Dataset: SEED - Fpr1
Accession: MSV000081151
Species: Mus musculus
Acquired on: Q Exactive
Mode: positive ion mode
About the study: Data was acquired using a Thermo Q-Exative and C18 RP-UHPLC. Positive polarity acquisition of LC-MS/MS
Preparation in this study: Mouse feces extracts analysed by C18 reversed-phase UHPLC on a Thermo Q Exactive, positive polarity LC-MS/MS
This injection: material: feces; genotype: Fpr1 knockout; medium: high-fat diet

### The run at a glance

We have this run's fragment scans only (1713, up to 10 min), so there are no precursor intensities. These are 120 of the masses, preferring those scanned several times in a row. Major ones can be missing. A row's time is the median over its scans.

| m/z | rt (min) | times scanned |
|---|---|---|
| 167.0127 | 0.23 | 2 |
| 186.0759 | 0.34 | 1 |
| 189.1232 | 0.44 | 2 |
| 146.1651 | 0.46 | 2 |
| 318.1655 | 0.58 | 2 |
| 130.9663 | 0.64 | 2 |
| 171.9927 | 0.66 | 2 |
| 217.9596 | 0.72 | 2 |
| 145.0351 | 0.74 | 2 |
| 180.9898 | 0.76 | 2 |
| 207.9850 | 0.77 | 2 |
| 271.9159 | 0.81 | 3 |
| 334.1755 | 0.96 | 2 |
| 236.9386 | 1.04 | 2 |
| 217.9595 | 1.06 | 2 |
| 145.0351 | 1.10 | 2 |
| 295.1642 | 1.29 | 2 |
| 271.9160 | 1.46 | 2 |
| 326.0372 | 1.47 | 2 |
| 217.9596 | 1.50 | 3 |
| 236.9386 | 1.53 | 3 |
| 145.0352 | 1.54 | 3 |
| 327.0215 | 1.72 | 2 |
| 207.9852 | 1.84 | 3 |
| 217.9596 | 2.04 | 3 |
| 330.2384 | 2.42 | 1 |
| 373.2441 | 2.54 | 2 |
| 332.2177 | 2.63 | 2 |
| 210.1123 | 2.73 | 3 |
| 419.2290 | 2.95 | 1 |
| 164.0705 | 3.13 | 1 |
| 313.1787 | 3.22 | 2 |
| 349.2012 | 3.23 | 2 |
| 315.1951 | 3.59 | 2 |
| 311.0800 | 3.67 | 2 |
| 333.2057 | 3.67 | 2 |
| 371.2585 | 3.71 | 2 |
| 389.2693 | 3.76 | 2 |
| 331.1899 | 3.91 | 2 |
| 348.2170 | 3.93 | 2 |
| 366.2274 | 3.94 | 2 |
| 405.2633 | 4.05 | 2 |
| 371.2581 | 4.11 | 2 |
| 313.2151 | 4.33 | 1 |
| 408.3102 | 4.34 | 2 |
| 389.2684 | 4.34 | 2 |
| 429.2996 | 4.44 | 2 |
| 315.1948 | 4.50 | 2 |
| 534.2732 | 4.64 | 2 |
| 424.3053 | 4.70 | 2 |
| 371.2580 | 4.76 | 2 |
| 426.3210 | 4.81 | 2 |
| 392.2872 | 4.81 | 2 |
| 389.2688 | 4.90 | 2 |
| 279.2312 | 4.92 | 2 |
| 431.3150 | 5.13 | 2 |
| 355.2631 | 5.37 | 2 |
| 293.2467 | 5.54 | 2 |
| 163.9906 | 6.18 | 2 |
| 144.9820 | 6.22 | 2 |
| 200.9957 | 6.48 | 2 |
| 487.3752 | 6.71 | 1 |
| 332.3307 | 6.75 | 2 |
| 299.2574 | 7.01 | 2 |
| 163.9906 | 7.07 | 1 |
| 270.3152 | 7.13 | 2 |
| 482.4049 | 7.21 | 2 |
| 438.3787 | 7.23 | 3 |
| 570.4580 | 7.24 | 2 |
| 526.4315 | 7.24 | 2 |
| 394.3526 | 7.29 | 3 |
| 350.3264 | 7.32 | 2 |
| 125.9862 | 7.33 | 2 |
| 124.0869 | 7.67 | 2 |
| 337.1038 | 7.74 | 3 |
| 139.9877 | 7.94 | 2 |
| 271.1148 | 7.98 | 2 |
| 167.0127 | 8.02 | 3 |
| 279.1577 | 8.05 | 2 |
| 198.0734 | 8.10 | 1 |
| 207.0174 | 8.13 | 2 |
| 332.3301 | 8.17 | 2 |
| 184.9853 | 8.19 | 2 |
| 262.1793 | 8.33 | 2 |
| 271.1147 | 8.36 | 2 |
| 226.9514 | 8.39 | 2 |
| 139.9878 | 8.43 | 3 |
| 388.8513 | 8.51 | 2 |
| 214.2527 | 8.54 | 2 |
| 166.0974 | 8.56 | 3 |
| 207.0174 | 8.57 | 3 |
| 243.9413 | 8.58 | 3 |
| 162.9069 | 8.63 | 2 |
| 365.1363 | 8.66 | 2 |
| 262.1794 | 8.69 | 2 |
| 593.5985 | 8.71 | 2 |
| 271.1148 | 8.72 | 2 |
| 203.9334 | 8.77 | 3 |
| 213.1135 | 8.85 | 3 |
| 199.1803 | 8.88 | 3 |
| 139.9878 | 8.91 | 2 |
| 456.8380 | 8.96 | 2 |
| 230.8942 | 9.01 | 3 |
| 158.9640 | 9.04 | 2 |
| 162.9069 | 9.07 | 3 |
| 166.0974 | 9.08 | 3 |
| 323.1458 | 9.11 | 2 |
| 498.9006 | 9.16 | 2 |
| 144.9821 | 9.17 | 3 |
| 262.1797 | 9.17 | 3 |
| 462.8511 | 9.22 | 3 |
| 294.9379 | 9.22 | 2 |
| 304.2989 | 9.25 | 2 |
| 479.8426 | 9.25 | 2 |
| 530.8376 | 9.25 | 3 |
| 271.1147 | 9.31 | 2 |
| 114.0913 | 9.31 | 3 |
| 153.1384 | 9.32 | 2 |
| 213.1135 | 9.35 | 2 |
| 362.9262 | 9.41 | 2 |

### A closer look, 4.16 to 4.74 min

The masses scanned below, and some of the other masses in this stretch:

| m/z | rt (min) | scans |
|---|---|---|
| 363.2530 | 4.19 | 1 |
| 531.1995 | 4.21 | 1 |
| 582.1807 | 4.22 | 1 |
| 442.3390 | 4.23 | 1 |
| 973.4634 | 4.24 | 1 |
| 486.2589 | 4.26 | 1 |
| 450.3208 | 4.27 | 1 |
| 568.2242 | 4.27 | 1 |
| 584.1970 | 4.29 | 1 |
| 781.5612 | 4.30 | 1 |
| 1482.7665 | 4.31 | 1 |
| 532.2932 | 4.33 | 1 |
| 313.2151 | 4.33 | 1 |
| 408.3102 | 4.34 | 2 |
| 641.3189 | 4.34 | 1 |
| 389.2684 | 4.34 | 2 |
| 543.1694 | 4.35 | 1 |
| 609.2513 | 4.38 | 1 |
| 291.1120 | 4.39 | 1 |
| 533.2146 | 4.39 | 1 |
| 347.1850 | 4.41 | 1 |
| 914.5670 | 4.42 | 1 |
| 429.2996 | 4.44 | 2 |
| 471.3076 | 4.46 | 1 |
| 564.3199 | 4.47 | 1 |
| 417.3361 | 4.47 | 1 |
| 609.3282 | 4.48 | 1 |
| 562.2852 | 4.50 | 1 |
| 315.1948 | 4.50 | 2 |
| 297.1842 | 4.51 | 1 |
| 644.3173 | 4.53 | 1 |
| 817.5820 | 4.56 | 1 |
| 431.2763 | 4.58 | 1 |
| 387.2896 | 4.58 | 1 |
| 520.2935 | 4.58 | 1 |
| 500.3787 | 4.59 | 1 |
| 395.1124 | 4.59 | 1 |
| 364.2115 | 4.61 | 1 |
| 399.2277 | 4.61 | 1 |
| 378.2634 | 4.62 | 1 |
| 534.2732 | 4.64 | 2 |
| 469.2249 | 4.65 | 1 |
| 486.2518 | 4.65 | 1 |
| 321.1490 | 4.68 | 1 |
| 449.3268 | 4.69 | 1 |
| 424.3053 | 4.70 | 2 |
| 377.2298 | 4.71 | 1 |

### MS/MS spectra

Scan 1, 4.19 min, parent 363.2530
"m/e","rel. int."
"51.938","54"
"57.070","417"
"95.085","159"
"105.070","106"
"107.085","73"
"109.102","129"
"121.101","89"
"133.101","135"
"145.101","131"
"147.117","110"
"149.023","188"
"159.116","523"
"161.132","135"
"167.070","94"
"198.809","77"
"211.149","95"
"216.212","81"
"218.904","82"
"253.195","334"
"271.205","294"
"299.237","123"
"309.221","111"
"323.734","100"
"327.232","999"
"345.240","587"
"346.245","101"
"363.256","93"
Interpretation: Ion C22H35O4+, likely [M+H]+ of C22H34O4; structure open. Class: Steroids and steroid derivatives.
Peaks: 57.070 C4H9+ | 95.085 C7H11+ | 105.070 C8H9+ | 107.085 C8H11+ | 109.102 C8H13+ | 121.101 C9H13+ | 133.101 C10H13+ | 145.101 C11H13+ | 147.117 C11H15+ | 149.023 C8H5O3+ | 159.116 C12H15+ | 161.132 C12H17+ | 167.070 C9H11O3+ | 253.195 C19H25+ | 271.205 C19H27O+ | 299.237 C21H31O+ | 309.221 C22H29O+ | 327.232 C22H31O2+ | 363.256 precursor
Structure candidates for C22H34O4 [M+H]+, most likely first: CC1C(=O)OC2CC3C4CCC5CC(O)C(O)CC5(C)C4CCC3(C)C21 (10%) | CC1C(=O)OC2CC3C4CC(O)C5CC(O)CCC5(C)C4CCC3(C)C21 (4%) | CC(C(=O)O)C1CCC2C3CCC4CC(O)CCC4(C)C3C(=O)CC12C (4%) | not listed (82%)

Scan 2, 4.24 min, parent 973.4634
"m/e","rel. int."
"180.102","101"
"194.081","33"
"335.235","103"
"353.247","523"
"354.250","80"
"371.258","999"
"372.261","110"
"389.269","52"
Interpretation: Ion C48H77O16S2+, likely [2M+H]+ of C24H38O8S; structure open. Class: Steroids and steroid derivatives. This ion alone may not settle the call.
Peaks: 353.247 C24H33O2+ | 371.258 C24H35O3+ | 389.269 C24H37O4+

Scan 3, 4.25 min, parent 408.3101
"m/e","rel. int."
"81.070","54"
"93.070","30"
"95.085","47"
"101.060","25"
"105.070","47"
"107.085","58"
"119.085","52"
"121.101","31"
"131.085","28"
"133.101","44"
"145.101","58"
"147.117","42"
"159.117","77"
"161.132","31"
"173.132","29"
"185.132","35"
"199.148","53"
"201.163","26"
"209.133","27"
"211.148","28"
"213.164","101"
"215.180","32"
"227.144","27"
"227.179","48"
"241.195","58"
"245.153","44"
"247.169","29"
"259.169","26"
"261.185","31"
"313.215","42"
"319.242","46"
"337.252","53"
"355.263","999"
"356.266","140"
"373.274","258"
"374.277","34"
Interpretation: [M+NH4]+ of C24H38O4; a weak lead is 7alpha-hydroxy-3-oxo-5beta-cholan-24-oate, CC(CCC(=O)O)C1CCC2C3C(O)CC4CC(=O)CCC4(C)C3CCC12C or something close to it. Class: Steroids and steroid derivatives.
Peaks: 81.070 C6H9+ | 95.085 C7H11+ | 105.070 C8H9+ | 107.085 C8H11+ | 119.085 C9H11+ | 133.101 C10H13+ | 145.101 C11H13+ | 147.117 C11H15+ | 159.117 C12H15+ | 199.148 C15H19+ | 213.164 C16H21+ | 313.215 C21H29O2+ | 319.242 C24H31+ | 337.252 C24H33O+ | 355.263 C24H35O2+ | 373.274 C24H37O3+

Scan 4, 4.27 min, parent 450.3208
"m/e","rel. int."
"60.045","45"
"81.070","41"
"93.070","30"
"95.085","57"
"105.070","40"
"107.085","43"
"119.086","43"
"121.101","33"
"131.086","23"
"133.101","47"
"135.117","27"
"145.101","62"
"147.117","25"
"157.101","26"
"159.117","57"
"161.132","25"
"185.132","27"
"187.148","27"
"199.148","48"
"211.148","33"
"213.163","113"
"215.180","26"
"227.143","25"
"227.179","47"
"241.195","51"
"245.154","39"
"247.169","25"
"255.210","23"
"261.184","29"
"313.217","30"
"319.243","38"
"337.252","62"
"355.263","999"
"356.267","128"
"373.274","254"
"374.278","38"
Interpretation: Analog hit: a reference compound | CC(CCC(=O)O)C1CCC2C3C(O)CC4CC(NCC(=O)O)CCC4(C)C3CC(O)C12C | [M+H]+ | delta -15.9949 | -O. Likely C26H43NO5, observed as [M+H]+. Probably one oxygen fewer (a deoxy form); the site is not known. The formula is firmer than the structure.
Peaks: 60.045 C2H6NO+ | 81.070 C6H9+ | 93.070 C7H9+ | 95.085 C7H11+ | 105.070 C8H9+ | 107.085 C8H11+ | 119.086 C9H11+ | 121.101 C9H13+ | 131.086 C10H11+ | 133.101 C10H13+ | 135.117 C10H15+ | 145.101 C11H13+ | 147.117 C11H15+ | 157.101 C12H13+ | 159.117 C12H15+ | 161.132 C12H17+ | 185.132 C14H17+ | 187.148 C14H19+ | 199.148 C15H19+ | 211.148 C16H19+ | 213.163 C16H21+ | 227.143 C16H19O+ | 227.179 C17H23+ | 241.195 C18H25+ | 245.154 C16H21O2+ | 247.169 C16H23O2+ | 261.184 C17H25O2+ | 319.243 C24H31+ | 337.252 C24H33O+ | 355.263 C24H35O2+ | 373.274 C24H37O3+

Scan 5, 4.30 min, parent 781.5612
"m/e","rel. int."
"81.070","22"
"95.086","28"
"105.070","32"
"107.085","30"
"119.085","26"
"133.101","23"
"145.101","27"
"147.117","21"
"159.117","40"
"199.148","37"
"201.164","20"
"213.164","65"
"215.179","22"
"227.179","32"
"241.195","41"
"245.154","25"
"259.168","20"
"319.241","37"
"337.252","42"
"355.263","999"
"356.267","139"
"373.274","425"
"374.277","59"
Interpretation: Elutes with scan 3, and together they fit one molecule, C24H38O4, as [M+NH4]+ there and [2M+H]+ here. The ion is then C48H77O8+.
Peaks: 159.117 C12H15+ | 213.164 C16H21+ | 241.195 C18H25+ | 337.252 C24H33O+ | 355.263 C24H35O2+ | 373.274 C24H37O3+

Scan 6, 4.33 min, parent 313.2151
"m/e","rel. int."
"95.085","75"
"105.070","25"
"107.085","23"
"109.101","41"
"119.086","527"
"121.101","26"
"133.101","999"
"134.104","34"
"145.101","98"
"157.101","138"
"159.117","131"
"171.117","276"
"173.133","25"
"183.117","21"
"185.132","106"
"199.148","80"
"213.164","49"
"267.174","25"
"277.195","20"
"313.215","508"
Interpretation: Ion formula C21H29O2+; adduct and structure open.
Peaks: 95.085 C7H11+ | 109.101 C8H13+ | 119.086 C9H11+ | 133.101 C10H13+ | 145.101 C11H13+ | 157.101 C12H13+ | 159.117 C12H15+ | 171.117 C13H15+ | 185.132 C14H17+ | 199.148 C15H19+ | 213.164 C16H21+ | 313.215 precursor

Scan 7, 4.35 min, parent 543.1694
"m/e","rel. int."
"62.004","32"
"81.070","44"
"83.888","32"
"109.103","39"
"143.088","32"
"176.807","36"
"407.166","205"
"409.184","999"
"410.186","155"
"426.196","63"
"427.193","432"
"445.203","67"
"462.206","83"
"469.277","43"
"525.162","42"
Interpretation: Formula candidates: C27H32N2O6PS+, score 0.14.

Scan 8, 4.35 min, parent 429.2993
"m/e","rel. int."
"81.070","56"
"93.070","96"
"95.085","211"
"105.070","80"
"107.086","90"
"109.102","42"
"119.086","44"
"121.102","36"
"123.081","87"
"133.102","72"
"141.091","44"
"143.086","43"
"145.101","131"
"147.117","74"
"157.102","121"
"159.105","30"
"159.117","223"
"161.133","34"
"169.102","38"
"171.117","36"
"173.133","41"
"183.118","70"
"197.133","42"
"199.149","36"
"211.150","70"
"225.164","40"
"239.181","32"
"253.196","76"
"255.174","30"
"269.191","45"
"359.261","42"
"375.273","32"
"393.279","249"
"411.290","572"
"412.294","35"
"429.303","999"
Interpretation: Level 3: related to the [M+H-H2O]+ ion of Gitoxigenin, CC12CCC(O)CC1CCC1C2CCC2(C)C(C3=CC(=O)OC3)C(O)CC12O, with +C4H8 (+56.0626 Da). That gives C27H41O4+. The link is tentative.
Peaks: 81.070 C6H9+ | 93.070 C7H9+ | 95.085 C7H11+ | 105.070 C8H9+ | 107.086 C8H11+ | 109.102 C8H13+ | 119.086 C9H11+ | 121.102 C9H13+ | 123.081 C8H11O+ | 133.102 C10H13+ | 143.086 C11H11+ | 145.101 C11H13+ | 147.117 C11H15+ | 157.102 C12H13+ | 159.117 C12H15+ | 161.133 C12H17+ | 169.102 C13H13+ | 171.117 C13H15+ | 173.133 C13H17+ | 197.133 C15H17+ | 199.149 C15H19+ | 225.164 C17H21+ | 253.196 C19H25+ | 393.279 C27H37O2+ | 411.290 C27H39O3+ | 429.303 precursor

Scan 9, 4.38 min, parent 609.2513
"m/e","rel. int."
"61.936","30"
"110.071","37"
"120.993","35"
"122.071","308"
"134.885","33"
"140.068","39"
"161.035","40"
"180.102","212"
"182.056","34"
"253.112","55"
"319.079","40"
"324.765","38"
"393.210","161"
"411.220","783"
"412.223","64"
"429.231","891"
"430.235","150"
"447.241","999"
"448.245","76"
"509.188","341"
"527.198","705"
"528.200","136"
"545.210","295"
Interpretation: Fragments with one fitting formula: 122.071 C6H8N3+. Formula candidates: C26H37N6O11+, score 0.09.

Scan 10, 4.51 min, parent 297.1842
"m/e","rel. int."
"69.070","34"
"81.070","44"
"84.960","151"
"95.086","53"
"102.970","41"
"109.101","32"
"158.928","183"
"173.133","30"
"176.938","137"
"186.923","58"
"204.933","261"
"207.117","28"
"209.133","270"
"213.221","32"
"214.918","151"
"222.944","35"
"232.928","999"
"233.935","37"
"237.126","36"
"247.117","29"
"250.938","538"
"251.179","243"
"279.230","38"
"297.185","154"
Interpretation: Ion formula C20H25O2+; adduct and structure open. A better scan would help confirm this. Much of the strong signal is not assigned to this ion.

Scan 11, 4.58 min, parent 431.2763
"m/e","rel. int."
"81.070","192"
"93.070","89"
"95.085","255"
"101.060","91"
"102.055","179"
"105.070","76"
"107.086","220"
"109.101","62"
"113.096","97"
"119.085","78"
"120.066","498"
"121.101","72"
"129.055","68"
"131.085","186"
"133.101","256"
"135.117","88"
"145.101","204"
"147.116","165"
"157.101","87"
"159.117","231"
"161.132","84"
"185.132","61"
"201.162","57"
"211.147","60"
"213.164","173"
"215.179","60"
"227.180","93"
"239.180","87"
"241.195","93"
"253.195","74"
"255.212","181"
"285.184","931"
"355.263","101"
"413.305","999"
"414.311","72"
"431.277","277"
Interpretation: Ion formula C24H40NaO5+; adduct and structure open.

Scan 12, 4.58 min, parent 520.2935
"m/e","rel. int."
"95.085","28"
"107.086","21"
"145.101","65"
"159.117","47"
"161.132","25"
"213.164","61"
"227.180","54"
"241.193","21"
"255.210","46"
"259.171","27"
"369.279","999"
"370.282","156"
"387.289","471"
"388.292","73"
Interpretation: Ion formula probably C25H46NO8S+. A better scan would help confirm this.

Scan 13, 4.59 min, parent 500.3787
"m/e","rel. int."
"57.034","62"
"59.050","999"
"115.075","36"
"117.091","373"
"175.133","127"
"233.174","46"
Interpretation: [M+NH4]+ of C24H50O9, probably PPG (8), CC(O)COC(C)COC(C)COC(C)COC(C)COC(C)COC(C)COC(C)CO.
Peaks: 57.034 C3H5O+ | 59.050 C3H7O+ | 117.091 C6H13O2+ | 175.133 C9H19O3+ | 233.174 C12H25O4+
Structure candidates for C24H50O9 [M+NH4]+, most likely first: PPG (8), CC(O)COC(C)COC(C)COC(C)COC(C)COC(C)COC(C)COC(C)CO (72%) | CC(O)COC(C)COC(C)COC(C)COCC(C)OCC(C)OCC(C)OCC(C)O (6%) | not listed (22%)

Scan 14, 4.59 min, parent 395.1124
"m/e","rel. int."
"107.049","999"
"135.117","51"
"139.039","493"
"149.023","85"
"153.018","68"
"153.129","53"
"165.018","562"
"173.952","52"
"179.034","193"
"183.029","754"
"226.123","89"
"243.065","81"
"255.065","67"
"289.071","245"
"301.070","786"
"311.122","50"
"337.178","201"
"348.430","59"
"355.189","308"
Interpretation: Ion C22H19O7+, likely [M+H]+ of C22H18O7; structure open.
Peaks: 107.049 C7H7O+ | 139.039 C7H7O3+ | 149.023 C8H5O3+ | 153.018 C7H5O4+ | 165.018 C8H5O4+ | 179.034 C9H7O4+ | 183.029 C8H7O5+ | 243.065 C14H11O4+ | 255.065 C15H11O4+ | 289.071 C15H13O6+ | 301.070 C16H13O6+
Structure candidates for C22H18O7 [M+H]+, most likely first: O=C1c2c(O)cc(O)c(Cc3ccccc3O)c2OC(c2ccc(O)cc2)C1O (in silico) (11%) | Gericudranin E, O=C1c2c(cc(O)c(Cc3ccc(O)cc3)c2O)OC(c2ccc(O)cc2)C1O (4%) | O=C1c2c(cc(O)c(Cc3ccccc3O)c2O)OC(c2ccc(O)cc2)C1O (in silico) (3%) | not listed (82%)

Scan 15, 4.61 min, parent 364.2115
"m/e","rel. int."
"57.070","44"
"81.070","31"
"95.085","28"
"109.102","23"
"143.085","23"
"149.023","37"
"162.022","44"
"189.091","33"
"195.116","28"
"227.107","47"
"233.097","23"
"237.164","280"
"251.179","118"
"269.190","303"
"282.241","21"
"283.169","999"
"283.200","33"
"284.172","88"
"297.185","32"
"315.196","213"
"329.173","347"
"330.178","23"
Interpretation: Ion C20H30NO5+, likely [M+NH4]+ of C20H26O5; structure open.
Peaks: 57.070 C4H9+ | 237.164 C18H21+ | 251.179 C19H23+ | 269.190 C19H25O+ | 283.169 C19H23O2+ | 329.173 C20H25O4+
Structure candidates for C20H26O5 [M+NH4]+, most likely first: CC(C(=O)O)c1ccc2c(c1)C(O)CC1C(C)(C(=O)O)CCCC21C (in silico) (8%) | CC(CO)c1ccc2c(c1)C(=O)CC1C(C)(C(=O)O)CCC(O)C21C (5%) | not listed (87%)

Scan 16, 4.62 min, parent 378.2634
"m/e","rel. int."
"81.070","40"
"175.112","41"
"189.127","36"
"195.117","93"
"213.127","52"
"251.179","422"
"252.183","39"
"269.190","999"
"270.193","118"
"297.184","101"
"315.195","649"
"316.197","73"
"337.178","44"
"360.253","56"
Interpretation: Ion formula C22H36NO4+; adduct and structure open. Class: Prenol lipids.
Peaks: 81.070 C6H9+ | 175.112 C12H15O+ | 195.117 C15H15+ | 251.179 C19H23+ | 269.190 C19H25O+ | 297.184 C20H25O2+ | 315.195 C20H27O3+ | 360.253 C22H34NO3+

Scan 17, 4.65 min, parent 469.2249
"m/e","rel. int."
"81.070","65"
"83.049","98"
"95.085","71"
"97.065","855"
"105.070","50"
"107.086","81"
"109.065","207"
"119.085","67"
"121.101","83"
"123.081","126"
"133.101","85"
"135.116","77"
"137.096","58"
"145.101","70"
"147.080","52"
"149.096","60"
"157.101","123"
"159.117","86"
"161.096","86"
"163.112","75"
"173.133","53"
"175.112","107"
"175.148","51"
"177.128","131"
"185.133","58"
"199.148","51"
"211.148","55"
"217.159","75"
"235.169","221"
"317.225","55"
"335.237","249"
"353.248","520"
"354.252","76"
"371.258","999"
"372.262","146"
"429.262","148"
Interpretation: Ion C24H37O7S+, likely [M+H]+ of C24H36O7S; structure open.
Peaks: 81.070 C6H9+ | 83.049 C5H7O+ | 95.085 C7H11+ | 97.065 C6H9O+ | 105.070 C8H9+ | 107.086 C8H11+ | 109.065 C7H9O+ | 119.085 C9H11+ | 121.101 C9H13+ | 123.081 C8H11O+ | 133.101 C10H13+ | 135.116 C10H15+ | 137.096 C9H13O+ | 145.101 C11H13+ | 147.080 C10H11O+ | 149.096 C10H13O+ | 157.101 C12H13+ | 159.117 C12H15+ | 161.096 C11H13O+ | 163.112 C11H15O+ | 173.133 C13H17+ | 175.112 C12H15O+ | 175.148 C13H19+ | 177.128 C12H17O+ | 185.133 C14H17+ | 199.148 C15H19+ | 211.148 C16H19+ | 217.159 C15H21O+ | 235.169 C15H23O2+ | 371.258 C24H35O3+

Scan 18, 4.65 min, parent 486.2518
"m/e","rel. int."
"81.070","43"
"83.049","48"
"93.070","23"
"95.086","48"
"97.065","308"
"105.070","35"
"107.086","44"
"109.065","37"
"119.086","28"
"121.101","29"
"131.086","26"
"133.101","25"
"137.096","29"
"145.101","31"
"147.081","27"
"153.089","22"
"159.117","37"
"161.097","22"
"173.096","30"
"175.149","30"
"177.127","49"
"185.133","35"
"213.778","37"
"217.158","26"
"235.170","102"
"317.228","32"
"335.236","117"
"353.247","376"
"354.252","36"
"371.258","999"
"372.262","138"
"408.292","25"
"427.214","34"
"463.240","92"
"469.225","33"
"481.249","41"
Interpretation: Comes out with scan 17, and together they fit one molecule, C24H36O7S, as [M+H]+ there and [M+NH4]+ here. The ion is then C24H40NO7S+.

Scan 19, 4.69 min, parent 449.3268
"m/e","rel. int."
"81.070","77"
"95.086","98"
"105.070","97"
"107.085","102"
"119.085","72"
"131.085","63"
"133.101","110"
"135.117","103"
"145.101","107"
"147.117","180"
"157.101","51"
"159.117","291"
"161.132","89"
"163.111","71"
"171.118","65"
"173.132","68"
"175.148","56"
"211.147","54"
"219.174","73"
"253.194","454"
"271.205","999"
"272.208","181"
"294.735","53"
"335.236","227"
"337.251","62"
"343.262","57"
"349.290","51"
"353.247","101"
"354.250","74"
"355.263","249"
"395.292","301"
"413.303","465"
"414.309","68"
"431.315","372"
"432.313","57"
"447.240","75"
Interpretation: Ion C27H45O5+, likely [M+H]+ of C27H44O5; structure open.
Peaks: 81.070 C6H9+ | 95.086 C7H11+ | 105.070 C8H9+ | 107.085 C8H11+ | 119.085 C9H11+ | 131.085 C10H11+ | 133.101 C10H13+ | 135.117 C10H15+ | 145.101 C11H13+ | 147.117 C11H15+ | 157.101 C12H13+ | 159.117 C12H15+ | 161.132 C12H17+ | 163.111 C11H15O+ | 171.118 C13H15+ | 173.132 C13H17+ | 175.148 C13H19+ | 219.174 C15H23O+ | 271.205 C19H27O+ | 335.236 C24H31O+ | 349.290 C26H37+ | 353.247 C24H33O2+ | 355.263 C24H35O2+ | 431.315 C27H43O4+

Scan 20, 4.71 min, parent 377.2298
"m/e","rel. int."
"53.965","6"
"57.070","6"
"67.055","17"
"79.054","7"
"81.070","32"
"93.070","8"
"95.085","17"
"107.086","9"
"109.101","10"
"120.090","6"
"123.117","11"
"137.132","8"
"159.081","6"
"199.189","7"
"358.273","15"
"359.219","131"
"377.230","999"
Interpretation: Ion C20H34NaO5+, likely [M+Na]+ of C20H34O5; structure open.
Peaks: 57.070 C4H9+ | 67.055 C5H7+ | 79.054 C6H7+ | 81.070 C6H9+ | 93.070 C7H9+ | 95.085 C7H11+ | 107.086 C8H11+ | 109.101 C8H13+ | 123.117 C9H15+ | 137.132 C10H17+ | 159.081 C11H11O+ | 359.219 C20H32NaO4+ | 377.230 precursor

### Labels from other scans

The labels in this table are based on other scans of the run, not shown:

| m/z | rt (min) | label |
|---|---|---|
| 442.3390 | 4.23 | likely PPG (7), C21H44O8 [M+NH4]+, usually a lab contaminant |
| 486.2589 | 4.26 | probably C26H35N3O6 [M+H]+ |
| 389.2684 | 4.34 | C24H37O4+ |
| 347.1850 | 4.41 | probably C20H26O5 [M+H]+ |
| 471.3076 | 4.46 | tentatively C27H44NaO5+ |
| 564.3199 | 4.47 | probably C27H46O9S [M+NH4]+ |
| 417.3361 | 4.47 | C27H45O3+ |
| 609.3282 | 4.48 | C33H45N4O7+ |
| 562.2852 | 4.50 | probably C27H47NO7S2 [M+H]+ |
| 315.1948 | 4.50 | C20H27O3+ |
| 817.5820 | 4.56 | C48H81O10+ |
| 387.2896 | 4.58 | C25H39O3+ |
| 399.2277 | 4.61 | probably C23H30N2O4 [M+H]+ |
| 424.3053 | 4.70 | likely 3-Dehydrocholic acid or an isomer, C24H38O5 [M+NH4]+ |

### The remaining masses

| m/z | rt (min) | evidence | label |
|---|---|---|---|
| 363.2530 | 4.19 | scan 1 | probably C22H34O4 [M+H]+ |
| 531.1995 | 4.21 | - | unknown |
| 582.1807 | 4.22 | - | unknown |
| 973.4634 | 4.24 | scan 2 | probably C24H38O8S [2M+H]+ |
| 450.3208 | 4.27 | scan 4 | probably C26H43NO5 [M+H]+ |
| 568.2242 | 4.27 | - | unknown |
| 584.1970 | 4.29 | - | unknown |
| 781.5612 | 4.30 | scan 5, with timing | probably [2M+H]+ of the molecule that gives 408.3102 (tentatively 7alpha-hydroxy-3-oxo-5beta-cholan-24-oate or an isomer) |
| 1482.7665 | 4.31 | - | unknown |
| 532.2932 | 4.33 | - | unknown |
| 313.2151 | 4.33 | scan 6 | C21H29O2+ |
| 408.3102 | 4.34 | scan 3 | tentatively 7alpha-hydroxy-3-oxo-5beta-cholan-24-oate or an isomer, C24H38O4 [M+NH4]+ |
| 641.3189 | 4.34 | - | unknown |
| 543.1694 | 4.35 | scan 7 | unknown |
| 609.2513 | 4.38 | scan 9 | unknown |
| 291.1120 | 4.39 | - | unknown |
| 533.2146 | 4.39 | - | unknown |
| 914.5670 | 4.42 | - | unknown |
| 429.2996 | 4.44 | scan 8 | C27H41O4+ |
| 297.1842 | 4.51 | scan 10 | probably C20H25O2+ (the spectrum may be mixed) |
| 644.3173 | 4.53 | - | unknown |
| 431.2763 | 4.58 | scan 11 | probably C24H40NaO5+ |
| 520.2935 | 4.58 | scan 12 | tentatively C25H46NO8S+ |
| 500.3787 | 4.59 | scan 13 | likely PPG (8), C24H50O9 [M+NH4]+, usually a lab contaminant |
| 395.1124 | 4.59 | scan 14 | probably C22H18O7 [M+H]+ |
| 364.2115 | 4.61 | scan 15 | probably C20H26O5 [M+NH4]+ |
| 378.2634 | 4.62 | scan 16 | C22H36NO4+ |
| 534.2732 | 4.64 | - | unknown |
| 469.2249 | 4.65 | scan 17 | probably C24H36O7S [M+H]+ |
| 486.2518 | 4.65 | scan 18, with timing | probably [M+NH4]+ of the molecule that gives 469.2249 (C24H36O7S) |
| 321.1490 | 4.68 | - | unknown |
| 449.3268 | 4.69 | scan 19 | probably C27H44O5 [M+H]+ |
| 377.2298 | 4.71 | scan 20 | probably C20H34O5 [M+Na]+ |

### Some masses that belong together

- At 4.34 min, 2 masses probably come from one molecule, tentatively 7alpha-hydroxy-3-oxo-5beta-cholan-24-oate or an isomer (C24H38O4): 408.3102 [M+NH4]+ and 781.5612 [2M+H]+.
- At 4.65 min, 2 masses probably come from one molecule, C24H36O7S: 469.2249 [M+H]+ and 486.2518 [M+NH4]+.